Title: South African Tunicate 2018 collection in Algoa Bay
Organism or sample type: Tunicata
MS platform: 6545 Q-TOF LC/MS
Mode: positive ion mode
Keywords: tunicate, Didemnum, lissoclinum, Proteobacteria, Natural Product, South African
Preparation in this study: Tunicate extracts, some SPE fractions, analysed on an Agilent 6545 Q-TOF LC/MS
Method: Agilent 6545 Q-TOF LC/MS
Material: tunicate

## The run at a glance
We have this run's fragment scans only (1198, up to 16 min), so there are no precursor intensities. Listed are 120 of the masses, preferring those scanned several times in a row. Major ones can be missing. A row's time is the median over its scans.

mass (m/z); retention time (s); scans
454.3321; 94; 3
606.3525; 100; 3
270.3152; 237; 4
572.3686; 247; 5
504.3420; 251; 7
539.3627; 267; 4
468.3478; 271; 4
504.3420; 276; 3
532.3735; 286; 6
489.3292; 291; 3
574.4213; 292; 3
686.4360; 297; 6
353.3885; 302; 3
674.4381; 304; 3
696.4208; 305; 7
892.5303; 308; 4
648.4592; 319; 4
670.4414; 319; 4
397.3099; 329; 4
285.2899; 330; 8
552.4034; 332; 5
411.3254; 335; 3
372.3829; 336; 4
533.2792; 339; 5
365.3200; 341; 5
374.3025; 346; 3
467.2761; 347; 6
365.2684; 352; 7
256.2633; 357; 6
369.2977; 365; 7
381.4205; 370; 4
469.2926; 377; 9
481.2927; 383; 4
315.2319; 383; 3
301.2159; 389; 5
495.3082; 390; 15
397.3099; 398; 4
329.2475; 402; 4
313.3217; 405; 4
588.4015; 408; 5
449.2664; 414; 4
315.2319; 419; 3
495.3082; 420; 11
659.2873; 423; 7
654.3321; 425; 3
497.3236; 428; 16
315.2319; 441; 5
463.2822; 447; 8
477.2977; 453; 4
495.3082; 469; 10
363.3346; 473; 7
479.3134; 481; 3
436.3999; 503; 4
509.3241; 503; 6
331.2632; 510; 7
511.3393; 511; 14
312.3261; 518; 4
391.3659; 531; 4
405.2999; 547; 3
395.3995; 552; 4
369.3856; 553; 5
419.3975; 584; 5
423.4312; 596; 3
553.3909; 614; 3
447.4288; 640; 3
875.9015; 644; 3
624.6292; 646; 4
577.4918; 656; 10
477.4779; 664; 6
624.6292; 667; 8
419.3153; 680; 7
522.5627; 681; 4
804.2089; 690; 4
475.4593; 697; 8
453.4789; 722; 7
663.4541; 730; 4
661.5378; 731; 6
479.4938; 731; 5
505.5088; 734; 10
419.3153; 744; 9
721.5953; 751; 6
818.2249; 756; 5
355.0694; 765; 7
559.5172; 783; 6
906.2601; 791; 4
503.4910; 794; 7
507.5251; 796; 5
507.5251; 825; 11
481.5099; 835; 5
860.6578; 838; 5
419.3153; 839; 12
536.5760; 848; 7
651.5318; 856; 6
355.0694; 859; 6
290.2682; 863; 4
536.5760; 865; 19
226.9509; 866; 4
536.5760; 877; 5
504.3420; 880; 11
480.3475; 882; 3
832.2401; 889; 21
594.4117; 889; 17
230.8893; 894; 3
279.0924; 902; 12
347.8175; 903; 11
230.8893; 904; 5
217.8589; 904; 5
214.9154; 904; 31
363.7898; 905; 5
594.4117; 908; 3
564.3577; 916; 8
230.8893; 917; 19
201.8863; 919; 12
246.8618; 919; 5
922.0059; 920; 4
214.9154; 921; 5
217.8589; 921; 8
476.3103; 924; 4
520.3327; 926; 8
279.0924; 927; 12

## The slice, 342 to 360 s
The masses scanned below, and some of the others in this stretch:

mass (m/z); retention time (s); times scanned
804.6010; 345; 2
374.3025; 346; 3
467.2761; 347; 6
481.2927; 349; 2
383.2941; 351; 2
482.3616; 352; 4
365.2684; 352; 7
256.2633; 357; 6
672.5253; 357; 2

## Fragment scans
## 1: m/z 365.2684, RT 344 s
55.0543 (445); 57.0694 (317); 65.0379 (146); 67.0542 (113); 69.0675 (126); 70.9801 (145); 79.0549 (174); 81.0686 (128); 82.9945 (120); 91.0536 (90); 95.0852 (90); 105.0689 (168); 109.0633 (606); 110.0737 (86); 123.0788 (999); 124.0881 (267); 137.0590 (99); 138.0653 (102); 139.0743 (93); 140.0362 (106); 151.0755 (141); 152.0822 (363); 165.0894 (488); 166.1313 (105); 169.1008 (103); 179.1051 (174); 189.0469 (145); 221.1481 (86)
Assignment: Ion formula probably C22H37O4+.
Possible structures (probability): misoprostol, CCCCC(C)(O)CC=CC1C(O)CC(=O)C1CCCCCCC(=O)OC as [M+H-H2O]+, p=0.26; 4-hydroxy-3-nonanoyl-6-octylpyran-2-one, CCCCCCCCC(=O)c1c(O)cc(CCCCCCCC)oc1=O as [M+H]+, p=0.05; other, p=0.69
Peaks: 55.0543 C4H7+; 57.0694 C4H9+; 65.0379 C5H5+; 67.0542 C5H7+; 81.0686 C6H9+; 91.0536 C7H7+; 95.0852 C7H11+; 105.0689 C8H9+; 109.0633 C7H9O+; 123.0788 C8H11O+; 137.0590 C8H9O2+; 139.0743 C8H11O2+; 151.0755 C9H11O2+; 152.0822 C9H12O2+•; 165.0894 C10H13O2+; 169.1008 C13H13+; 179.1051 C11H15O2+

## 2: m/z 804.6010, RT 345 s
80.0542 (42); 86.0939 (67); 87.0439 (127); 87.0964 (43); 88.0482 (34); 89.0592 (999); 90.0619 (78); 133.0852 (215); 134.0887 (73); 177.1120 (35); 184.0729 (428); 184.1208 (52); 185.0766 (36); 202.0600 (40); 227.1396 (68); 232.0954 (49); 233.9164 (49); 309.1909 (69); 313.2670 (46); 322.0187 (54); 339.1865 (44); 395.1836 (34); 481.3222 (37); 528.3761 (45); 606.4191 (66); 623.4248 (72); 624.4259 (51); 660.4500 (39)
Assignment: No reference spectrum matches. Formula: undetermined. Fragments with one fitting formula: 89.0592 C4H9O2+, 87.0439 C4H7O2+. Commonly read as 89.0592 (polyethylene glycol unit), though other structures fit.

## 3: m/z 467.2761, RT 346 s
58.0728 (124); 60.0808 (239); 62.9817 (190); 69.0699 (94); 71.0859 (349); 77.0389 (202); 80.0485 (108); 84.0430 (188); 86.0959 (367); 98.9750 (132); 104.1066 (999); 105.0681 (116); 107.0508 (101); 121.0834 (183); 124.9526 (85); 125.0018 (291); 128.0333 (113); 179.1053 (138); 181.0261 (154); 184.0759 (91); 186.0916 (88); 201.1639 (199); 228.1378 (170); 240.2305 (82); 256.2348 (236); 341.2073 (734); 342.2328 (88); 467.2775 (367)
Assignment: Tentatively Acetildenafil, CCCc1nn(C)c2c(=O)nc(-c3cc(C(=O)CN4CCN(CC)CC4)ccc3OCC)[nH]c12 (C25H34N6O3, [M+H]+). This scan alone may not settle the call.
Possible structures for C25H34N6O3 [M+H]+ (probability): Acetildenafil, CCCc1nn(C)c2c(=O)nc(-c3cc(C(=O)CN4CCN(CC)CC4)ccc3OCC)[nH]c12, p=0.66; other, p=0.34
Peaks: 60.0808 C3H10N+; 69.0699 C5H9+; 71.0859 C5H11+; 77.0389 C6H5+; 80.0485 C5H6N+; 86.0959 C5H12N+; 104.1066 C5H14NO+; 128.0333 C5H6NO3+; 179.1053 C11H15O2+; 228.1378 C15H18NO+; 240.2305 C15H30NO+; 341.2073 C18H25N6O+; 467.2775 C25H35N6O3+ precursor

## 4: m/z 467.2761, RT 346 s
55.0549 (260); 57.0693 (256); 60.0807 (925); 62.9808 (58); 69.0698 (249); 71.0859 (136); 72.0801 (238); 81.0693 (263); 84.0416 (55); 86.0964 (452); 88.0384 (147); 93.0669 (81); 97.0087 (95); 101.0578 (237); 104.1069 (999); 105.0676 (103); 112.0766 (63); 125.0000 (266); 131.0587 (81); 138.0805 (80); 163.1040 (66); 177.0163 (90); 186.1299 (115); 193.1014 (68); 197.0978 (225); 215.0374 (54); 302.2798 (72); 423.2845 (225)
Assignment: Tentatively Acetildenafil, CCCc1nn(C)c2c(=O)nc(-c3cc(C(=O)CN4CCN(CC)CC4)ccc3OCC)[nH]c12 (C25H34N6O3, [M+H]+). This scan alone may not settle the call.
Possible structures for C25H34N6O3 [M+H]+ (probability): Acetildenafil, CCCc1nn(C)c2c(=O)nc(-c3cc(C(=O)CN4CCN(CC)CC4)ccc3OCC)[nH]c12, p=0.66; other, p=0.34
Peaks: 55.0549 C4H7+; 57.0693 C4H9+; 60.0807 C3H10N+; 69.0698 C5H9+; 71.0859 C5H11+; 72.0801 C4H10N+; 81.0693 C6H9+; 86.0964 C5H12N+; 88.0384 C3H6NO2+; 104.1069 C5H14NO+; 131.0587 C8H7N2+; 423.2845 C24H35N6O+ (CO2 lost)

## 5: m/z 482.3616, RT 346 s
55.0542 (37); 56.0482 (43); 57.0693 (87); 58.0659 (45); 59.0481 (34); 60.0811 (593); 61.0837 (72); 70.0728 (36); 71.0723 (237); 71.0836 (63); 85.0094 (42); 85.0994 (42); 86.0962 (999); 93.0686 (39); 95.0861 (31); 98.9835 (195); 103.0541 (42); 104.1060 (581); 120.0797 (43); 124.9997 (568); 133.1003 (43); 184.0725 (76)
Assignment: C24H53NO6P+; most likely C24H52NO6P as [M+H]+. No structure assigned. Class: Glycerophospholipids.
Peaks: 56.0482 C3H6N+; 57.0693 C4H9+; 60.0811 C3H10N+; 86.0962 C5H12N+; 98.9835 H4O4P+; 103.0541 C8H7+; 104.1060 C5H14NO+; 120.0797 C8H10N+; 124.9997 C2H6O4P+; 133.1003 C10H13+; 184.0725 C5H15NO4P+

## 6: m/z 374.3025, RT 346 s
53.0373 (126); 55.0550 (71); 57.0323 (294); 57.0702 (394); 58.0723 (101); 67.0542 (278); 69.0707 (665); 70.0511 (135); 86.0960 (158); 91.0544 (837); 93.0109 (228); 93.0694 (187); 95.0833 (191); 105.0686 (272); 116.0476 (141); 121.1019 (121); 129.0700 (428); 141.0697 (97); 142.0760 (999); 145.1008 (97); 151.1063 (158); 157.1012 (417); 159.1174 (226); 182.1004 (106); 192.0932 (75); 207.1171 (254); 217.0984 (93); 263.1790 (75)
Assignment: The ion is C22H41NNaO2+. Another ion of the same compound would help confirm this.
Peaks: 57.0323 C3H5O+; 57.0702 C4H9+; 67.0542 C5H7+; 86.0960 C5H12N+; 91.0544 C7H7+; 93.0694 C7H9+; 105.0686 C8H9+; 129.0700 C10H9+; 145.1008 C11H13+; 157.1012 C12H13+

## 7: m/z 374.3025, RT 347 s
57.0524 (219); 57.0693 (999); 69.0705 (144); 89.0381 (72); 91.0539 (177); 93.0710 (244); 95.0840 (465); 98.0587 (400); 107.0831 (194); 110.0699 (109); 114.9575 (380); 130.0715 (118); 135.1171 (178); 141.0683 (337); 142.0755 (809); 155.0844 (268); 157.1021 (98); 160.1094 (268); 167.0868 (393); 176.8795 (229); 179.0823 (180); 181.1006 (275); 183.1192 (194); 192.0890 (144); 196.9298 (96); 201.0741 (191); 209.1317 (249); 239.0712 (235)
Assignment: Ion formula probably C22H41NNaO2+. Another ion of the same compound would help confirm this.
Peaks: 57.0693 C4H9+; 69.0705 C5H9+; 89.0381 C7H5+; 91.0539 C7H7+; 95.0840 C7H11+; 98.0587 C5H8NO+; 135.1171 C10H15+; 160.1094 C9H15NNa+

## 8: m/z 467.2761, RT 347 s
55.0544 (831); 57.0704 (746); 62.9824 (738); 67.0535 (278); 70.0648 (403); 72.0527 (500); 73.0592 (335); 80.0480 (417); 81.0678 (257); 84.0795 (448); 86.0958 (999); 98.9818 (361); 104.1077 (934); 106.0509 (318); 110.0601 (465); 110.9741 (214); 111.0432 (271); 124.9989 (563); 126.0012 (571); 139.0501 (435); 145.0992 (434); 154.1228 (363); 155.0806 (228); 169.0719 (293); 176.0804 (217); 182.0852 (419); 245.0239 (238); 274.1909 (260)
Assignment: [M+H]+ of C25H34N6O3, probably Acetildenafil, CCCc1nn(C)c2c(=O)nc(-c3cc(C(=O)CN4CCN(CC)CC4)ccc3OCC)[nH]c12.
Possible structures for C25H34N6O3 [M+H]+ (probability): Acetildenafil, CCCc1nn(C)c2c(=O)nc(-c3cc(C(=O)CN4CCN(CC)CC4)ccc3OCC)[nH]c12, p=0.71; other, p=0.29
Peaks: 55.0544 C4H7+; 57.0704 C4H9+; 67.0535 C5H7+; 70.0648 C4H8N+; 84.0795 C5H10N+; 86.0958 C5H12N+; 110.0601 C6H8NO+; 111.0432 C6H7O2+; 139.0501 C6H7N2O2+; 154.1228 C9H16NO+; 155.0806 C7H11N2O2+; 169.0719 C6H9N4O2+; 176.0804 C9H10N3O+; 274.1909 C16H24N3O+

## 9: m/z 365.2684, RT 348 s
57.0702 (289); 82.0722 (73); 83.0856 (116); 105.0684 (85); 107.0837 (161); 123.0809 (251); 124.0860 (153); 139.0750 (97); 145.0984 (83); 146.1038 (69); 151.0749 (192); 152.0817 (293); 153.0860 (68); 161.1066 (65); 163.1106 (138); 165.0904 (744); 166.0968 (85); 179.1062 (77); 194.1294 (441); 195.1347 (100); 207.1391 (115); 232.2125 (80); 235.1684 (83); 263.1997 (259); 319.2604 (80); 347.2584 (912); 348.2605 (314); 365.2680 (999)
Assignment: C22H37O4+; most likely C22H36O4 as [M+H]+. No structure assigned.
Peaks: 57.0702 C4H9+; 83.0856 C6H11+; 105.0684 C8H9+; 139.0750 C8H11O2+; 151.0749 C9H11O2+; 152.0817 C9H12O2+•; 163.1106 C11H15O+; 165.0904 C10H13O2+; 179.1062 C11H15O2+; 194.1294 C12H18O2+•; 235.1684 C15H23O2+; 263.1997 C17H27O2+; 319.2604 C21H35O2+ (CH2O2 lost); 365.2680 C22H37O4+ precursor

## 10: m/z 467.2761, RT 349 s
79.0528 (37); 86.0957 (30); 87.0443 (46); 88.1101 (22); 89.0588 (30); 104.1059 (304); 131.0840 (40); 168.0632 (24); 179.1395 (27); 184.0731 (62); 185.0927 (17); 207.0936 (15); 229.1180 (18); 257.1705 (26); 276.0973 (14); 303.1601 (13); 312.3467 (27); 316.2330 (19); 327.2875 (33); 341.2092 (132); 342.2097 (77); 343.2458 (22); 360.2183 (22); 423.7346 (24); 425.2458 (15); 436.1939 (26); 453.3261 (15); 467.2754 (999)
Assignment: Tentatively Acetildenafil, CCCc1nn(C)c2c(=O)nc(-c3cc(C(=O)CN4CCN(CC)CC4)ccc3OCC)[nH]c12 (C25H34N6O3, [M+H]+). This scan alone may not settle the call.
Possible structures for C25H34N6O3 [M+H]+ (probability): Acetildenafil, CCCc1nn(C)c2c(=O)nc(-c3cc(C(=O)CN4CCN(CC)CC4)ccc3OCC)[nH]c12, p=0.66; other, p=0.34
Peaks: 79.0528 C6H7+; 86.0957 C5H12N+; 87.0443 C4H7O2+; 104.1059 C5H14NO+; 131.0840 C10H11+; 229.1180 C11H13N6+; 257.1705 C10H21N6O2+; 343.2458 C20H31N4O+; 467.2754 C25H35N6O3+ precursor

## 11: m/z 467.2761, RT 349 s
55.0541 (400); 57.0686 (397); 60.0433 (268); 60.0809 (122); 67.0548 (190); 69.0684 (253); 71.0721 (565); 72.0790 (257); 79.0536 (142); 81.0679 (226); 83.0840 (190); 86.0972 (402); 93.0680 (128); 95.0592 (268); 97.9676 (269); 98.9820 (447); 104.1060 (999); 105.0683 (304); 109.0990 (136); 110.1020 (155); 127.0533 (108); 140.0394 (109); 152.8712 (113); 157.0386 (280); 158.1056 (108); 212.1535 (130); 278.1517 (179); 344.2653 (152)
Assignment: Tentatively Acetildenafil, CCCc1nn(C)c2c(=O)nc(-c3cc(C(=O)CN4CCN(CC)CC4)ccc3OCC)[nH]c12 (C25H34N6O3, [M+H]+). This scan alone may not settle the call.
Possible structures for C25H34N6O3 [M+H]+ (probability): Acetildenafil, CCCc1nn(C)c2c(=O)nc(-c3cc(C(=O)CN4CCN(CC)CC4)ccc3OCC)[nH]c12, p=0.66; other, p=0.34
Peaks: 55.0541 C4H7+; 57.0686 C4H9+; 60.0433 C2H6NO+; 60.0809 C3H10N+; 67.0548 C5H7+; 79.0536 C6H7+; 95.0592 C5H7N2+; 104.1060 C5H14NO+; 127.0533 C10H7+; 157.0386 C9H5N2O+; 278.1517 C19H20NO+; 344.2653 C19H32N6+•

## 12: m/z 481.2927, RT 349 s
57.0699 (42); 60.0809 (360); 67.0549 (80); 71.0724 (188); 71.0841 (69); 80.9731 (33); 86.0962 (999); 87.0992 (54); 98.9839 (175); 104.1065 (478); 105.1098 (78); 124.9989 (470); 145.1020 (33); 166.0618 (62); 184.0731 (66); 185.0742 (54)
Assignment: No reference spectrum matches. Formula: undetermined. Fragments with one fitting formula: 104.1065 C5H14NO+, 86.0962 C5H12N+, 60.0809 C3H10N+. Commonly read as 104.1065 (choline), though other structures fit.

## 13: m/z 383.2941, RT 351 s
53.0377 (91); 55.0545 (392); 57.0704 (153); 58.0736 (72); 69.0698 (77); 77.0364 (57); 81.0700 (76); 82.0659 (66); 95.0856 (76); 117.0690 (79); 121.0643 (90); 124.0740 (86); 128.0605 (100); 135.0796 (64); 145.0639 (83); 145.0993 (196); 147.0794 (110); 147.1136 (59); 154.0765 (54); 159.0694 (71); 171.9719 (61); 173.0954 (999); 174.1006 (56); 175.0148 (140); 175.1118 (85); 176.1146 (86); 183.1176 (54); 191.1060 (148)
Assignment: Ion formula probably C26H39O2+.
Peaks: 53.0377 C4H5+; 55.0545 C4H7+; 57.0704 C4H9+; 69.0698 C5H9+; 81.0700 C6H9+; 95.0856 C7H11+; 117.0690 C9H9+; 121.0643 C8H9O+; 128.0605 C10H8+•; 135.0796 C9H11O+; 145.0639 C10H9O+; 147.0794 C10H11O+; 173.0954 C12H13O+; 175.1118 C12H15O+; 191.1060 C12H15O2+

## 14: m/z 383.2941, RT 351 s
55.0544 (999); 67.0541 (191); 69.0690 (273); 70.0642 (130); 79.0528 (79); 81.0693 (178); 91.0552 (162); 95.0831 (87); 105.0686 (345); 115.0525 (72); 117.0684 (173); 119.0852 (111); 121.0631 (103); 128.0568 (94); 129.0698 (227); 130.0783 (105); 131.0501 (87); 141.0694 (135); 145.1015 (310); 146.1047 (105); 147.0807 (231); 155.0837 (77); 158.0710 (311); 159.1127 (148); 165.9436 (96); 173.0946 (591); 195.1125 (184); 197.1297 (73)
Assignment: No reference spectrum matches. Formula: undetermined. Fragments with one fitting formula: 141.0694 C11H9+, 129.0698 C10H9+, 119.0852 C9H11+, 117.0684 C9H9+, 105.0686 C8H9+, 81.0693 C6H9+, 70.0642 C4H8N+, 69.0690 C5H9+, 67.0541 C5H7+, 55.0544 C4H7+.

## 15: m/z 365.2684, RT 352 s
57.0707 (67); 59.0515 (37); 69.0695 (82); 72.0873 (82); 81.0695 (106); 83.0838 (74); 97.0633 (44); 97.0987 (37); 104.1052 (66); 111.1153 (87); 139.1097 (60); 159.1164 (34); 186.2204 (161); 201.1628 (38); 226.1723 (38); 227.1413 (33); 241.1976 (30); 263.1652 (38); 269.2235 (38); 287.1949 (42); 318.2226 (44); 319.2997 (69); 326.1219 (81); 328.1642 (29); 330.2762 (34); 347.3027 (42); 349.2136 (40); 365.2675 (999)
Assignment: Ion formula probably C22H37O4+.

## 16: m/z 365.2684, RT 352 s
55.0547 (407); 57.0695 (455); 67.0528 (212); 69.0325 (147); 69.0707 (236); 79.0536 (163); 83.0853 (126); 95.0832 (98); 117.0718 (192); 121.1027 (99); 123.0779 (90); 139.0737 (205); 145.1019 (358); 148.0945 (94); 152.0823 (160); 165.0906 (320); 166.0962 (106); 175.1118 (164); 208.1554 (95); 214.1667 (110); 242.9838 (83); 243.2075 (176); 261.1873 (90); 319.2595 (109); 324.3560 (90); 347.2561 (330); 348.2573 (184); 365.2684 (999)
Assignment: The ion is C22H37O4+.

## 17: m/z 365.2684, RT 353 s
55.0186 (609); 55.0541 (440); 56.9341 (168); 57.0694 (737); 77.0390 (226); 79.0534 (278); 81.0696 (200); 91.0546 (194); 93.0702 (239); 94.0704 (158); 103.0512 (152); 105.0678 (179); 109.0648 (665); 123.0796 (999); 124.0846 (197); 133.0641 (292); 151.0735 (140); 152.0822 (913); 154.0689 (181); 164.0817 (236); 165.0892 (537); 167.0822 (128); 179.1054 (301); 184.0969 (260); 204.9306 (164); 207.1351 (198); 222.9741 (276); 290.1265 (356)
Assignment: The ion is C22H37O4+.
Possible structures (probability): misoprostol, CCCCC(C)(O)CC=CC1C(O)CC(=O)C1CCCCCCC(=O)OC as [M+H-H2O]+, p=0.26; CCCCCCC#CC1C(O)CC(=O)C1CCCCCCCC(=O)OC as [M+H]+, p=0.04; other, p=0.70
Peaks: 55.0541 C4H7+; 57.0694 C4H9+; 77.0390 C6H5+; 79.0534 C6H7+; 81.0696 C6H9+; 91.0546 C7H7+; 93.0702 C7H9+; 109.0648 C7H9O+; 123.0796 C8H11O+; 133.0641 C9H9O+; 152.0822 C9H12O2+•; 164.0817 C10H12O2+•; 165.0892 C10H13O2+; 179.1054 C11H15O2+

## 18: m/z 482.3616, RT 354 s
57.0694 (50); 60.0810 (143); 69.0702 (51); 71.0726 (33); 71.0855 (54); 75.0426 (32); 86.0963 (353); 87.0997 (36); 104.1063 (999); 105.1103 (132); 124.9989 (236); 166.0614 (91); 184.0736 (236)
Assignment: C24H53NO6P+; most likely C24H52NO6P as [M+H]+. No structure assigned. Class: Glycerophospholipids.
Peaks: 57.0694 C4H9+; 60.0810 C3H10N+; 69.0702 C5H9+; 71.0855 C5H11+; 86.0963 C5H12N+; 104.1063 C5H14NO+; 124.9989 C2H6O4P+; 166.0614 C5H13NO3P+

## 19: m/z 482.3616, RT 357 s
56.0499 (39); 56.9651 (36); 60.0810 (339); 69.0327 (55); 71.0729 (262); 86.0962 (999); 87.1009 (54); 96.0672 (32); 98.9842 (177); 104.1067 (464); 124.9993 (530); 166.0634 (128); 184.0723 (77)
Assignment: C24H53NO6P+; most likely C24H52NO6P as [M+H]+. No structure assigned. Class: Glycerophospholipids.
Peaks: 60.0810 C3H10N+; 69.0327 C4H5O+; 86.0962 C5H12N+; 98.9842 H4O4P+; 104.1067 C5H14NO+; 124.9993 C2H6O4P+; 184.0723 C5H15NO4P+

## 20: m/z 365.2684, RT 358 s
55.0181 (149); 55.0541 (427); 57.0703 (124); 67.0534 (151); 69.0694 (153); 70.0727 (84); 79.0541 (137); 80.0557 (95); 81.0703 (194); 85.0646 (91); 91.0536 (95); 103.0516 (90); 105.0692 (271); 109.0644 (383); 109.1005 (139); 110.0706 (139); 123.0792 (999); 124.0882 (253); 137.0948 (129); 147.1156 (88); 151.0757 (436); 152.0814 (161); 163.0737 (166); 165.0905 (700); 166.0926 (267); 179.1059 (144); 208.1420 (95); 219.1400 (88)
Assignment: C22H37O4+; most likely C22H36O4 as [M+H]+. No structure assigned.
Peaks: 55.0181 C3H3O+; 55.0541 C4H7+; 57.0703 C4H9+; 67.0534 C5H7+; 69.0694 C5H9+; 79.0541 C6H7+; 81.0703 C6H9+; 85.0646 C5H9O+; 91.0536 C7H7+; 105.0692 C8H9+; 109.0644 C7H9O+; 109.1005 C8H13+; 123.0792 C8H11O+; 137.0948 C9H13O+; 147.1156 C11H15+; 163.0737 C10H11O2+; 165.0905 C10H13O2+; 179.1059 C11H15O2+

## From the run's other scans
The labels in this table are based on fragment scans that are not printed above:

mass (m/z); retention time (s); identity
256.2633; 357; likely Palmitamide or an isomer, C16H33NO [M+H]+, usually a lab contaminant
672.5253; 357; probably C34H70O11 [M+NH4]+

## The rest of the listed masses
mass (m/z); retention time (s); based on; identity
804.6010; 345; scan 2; no label
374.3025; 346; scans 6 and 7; probably C22H41NNaO2+
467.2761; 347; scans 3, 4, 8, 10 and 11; likely Acetildenafil, C25H34N6O3 [M+H]+
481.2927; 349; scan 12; no label
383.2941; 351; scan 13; tentatively C26H39O2+
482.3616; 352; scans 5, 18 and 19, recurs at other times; probably C24H52NO6P [M+H]+ (perhaps background, or a peak's tail)
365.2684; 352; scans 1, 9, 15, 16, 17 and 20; probably C22H36O4 [M+H]+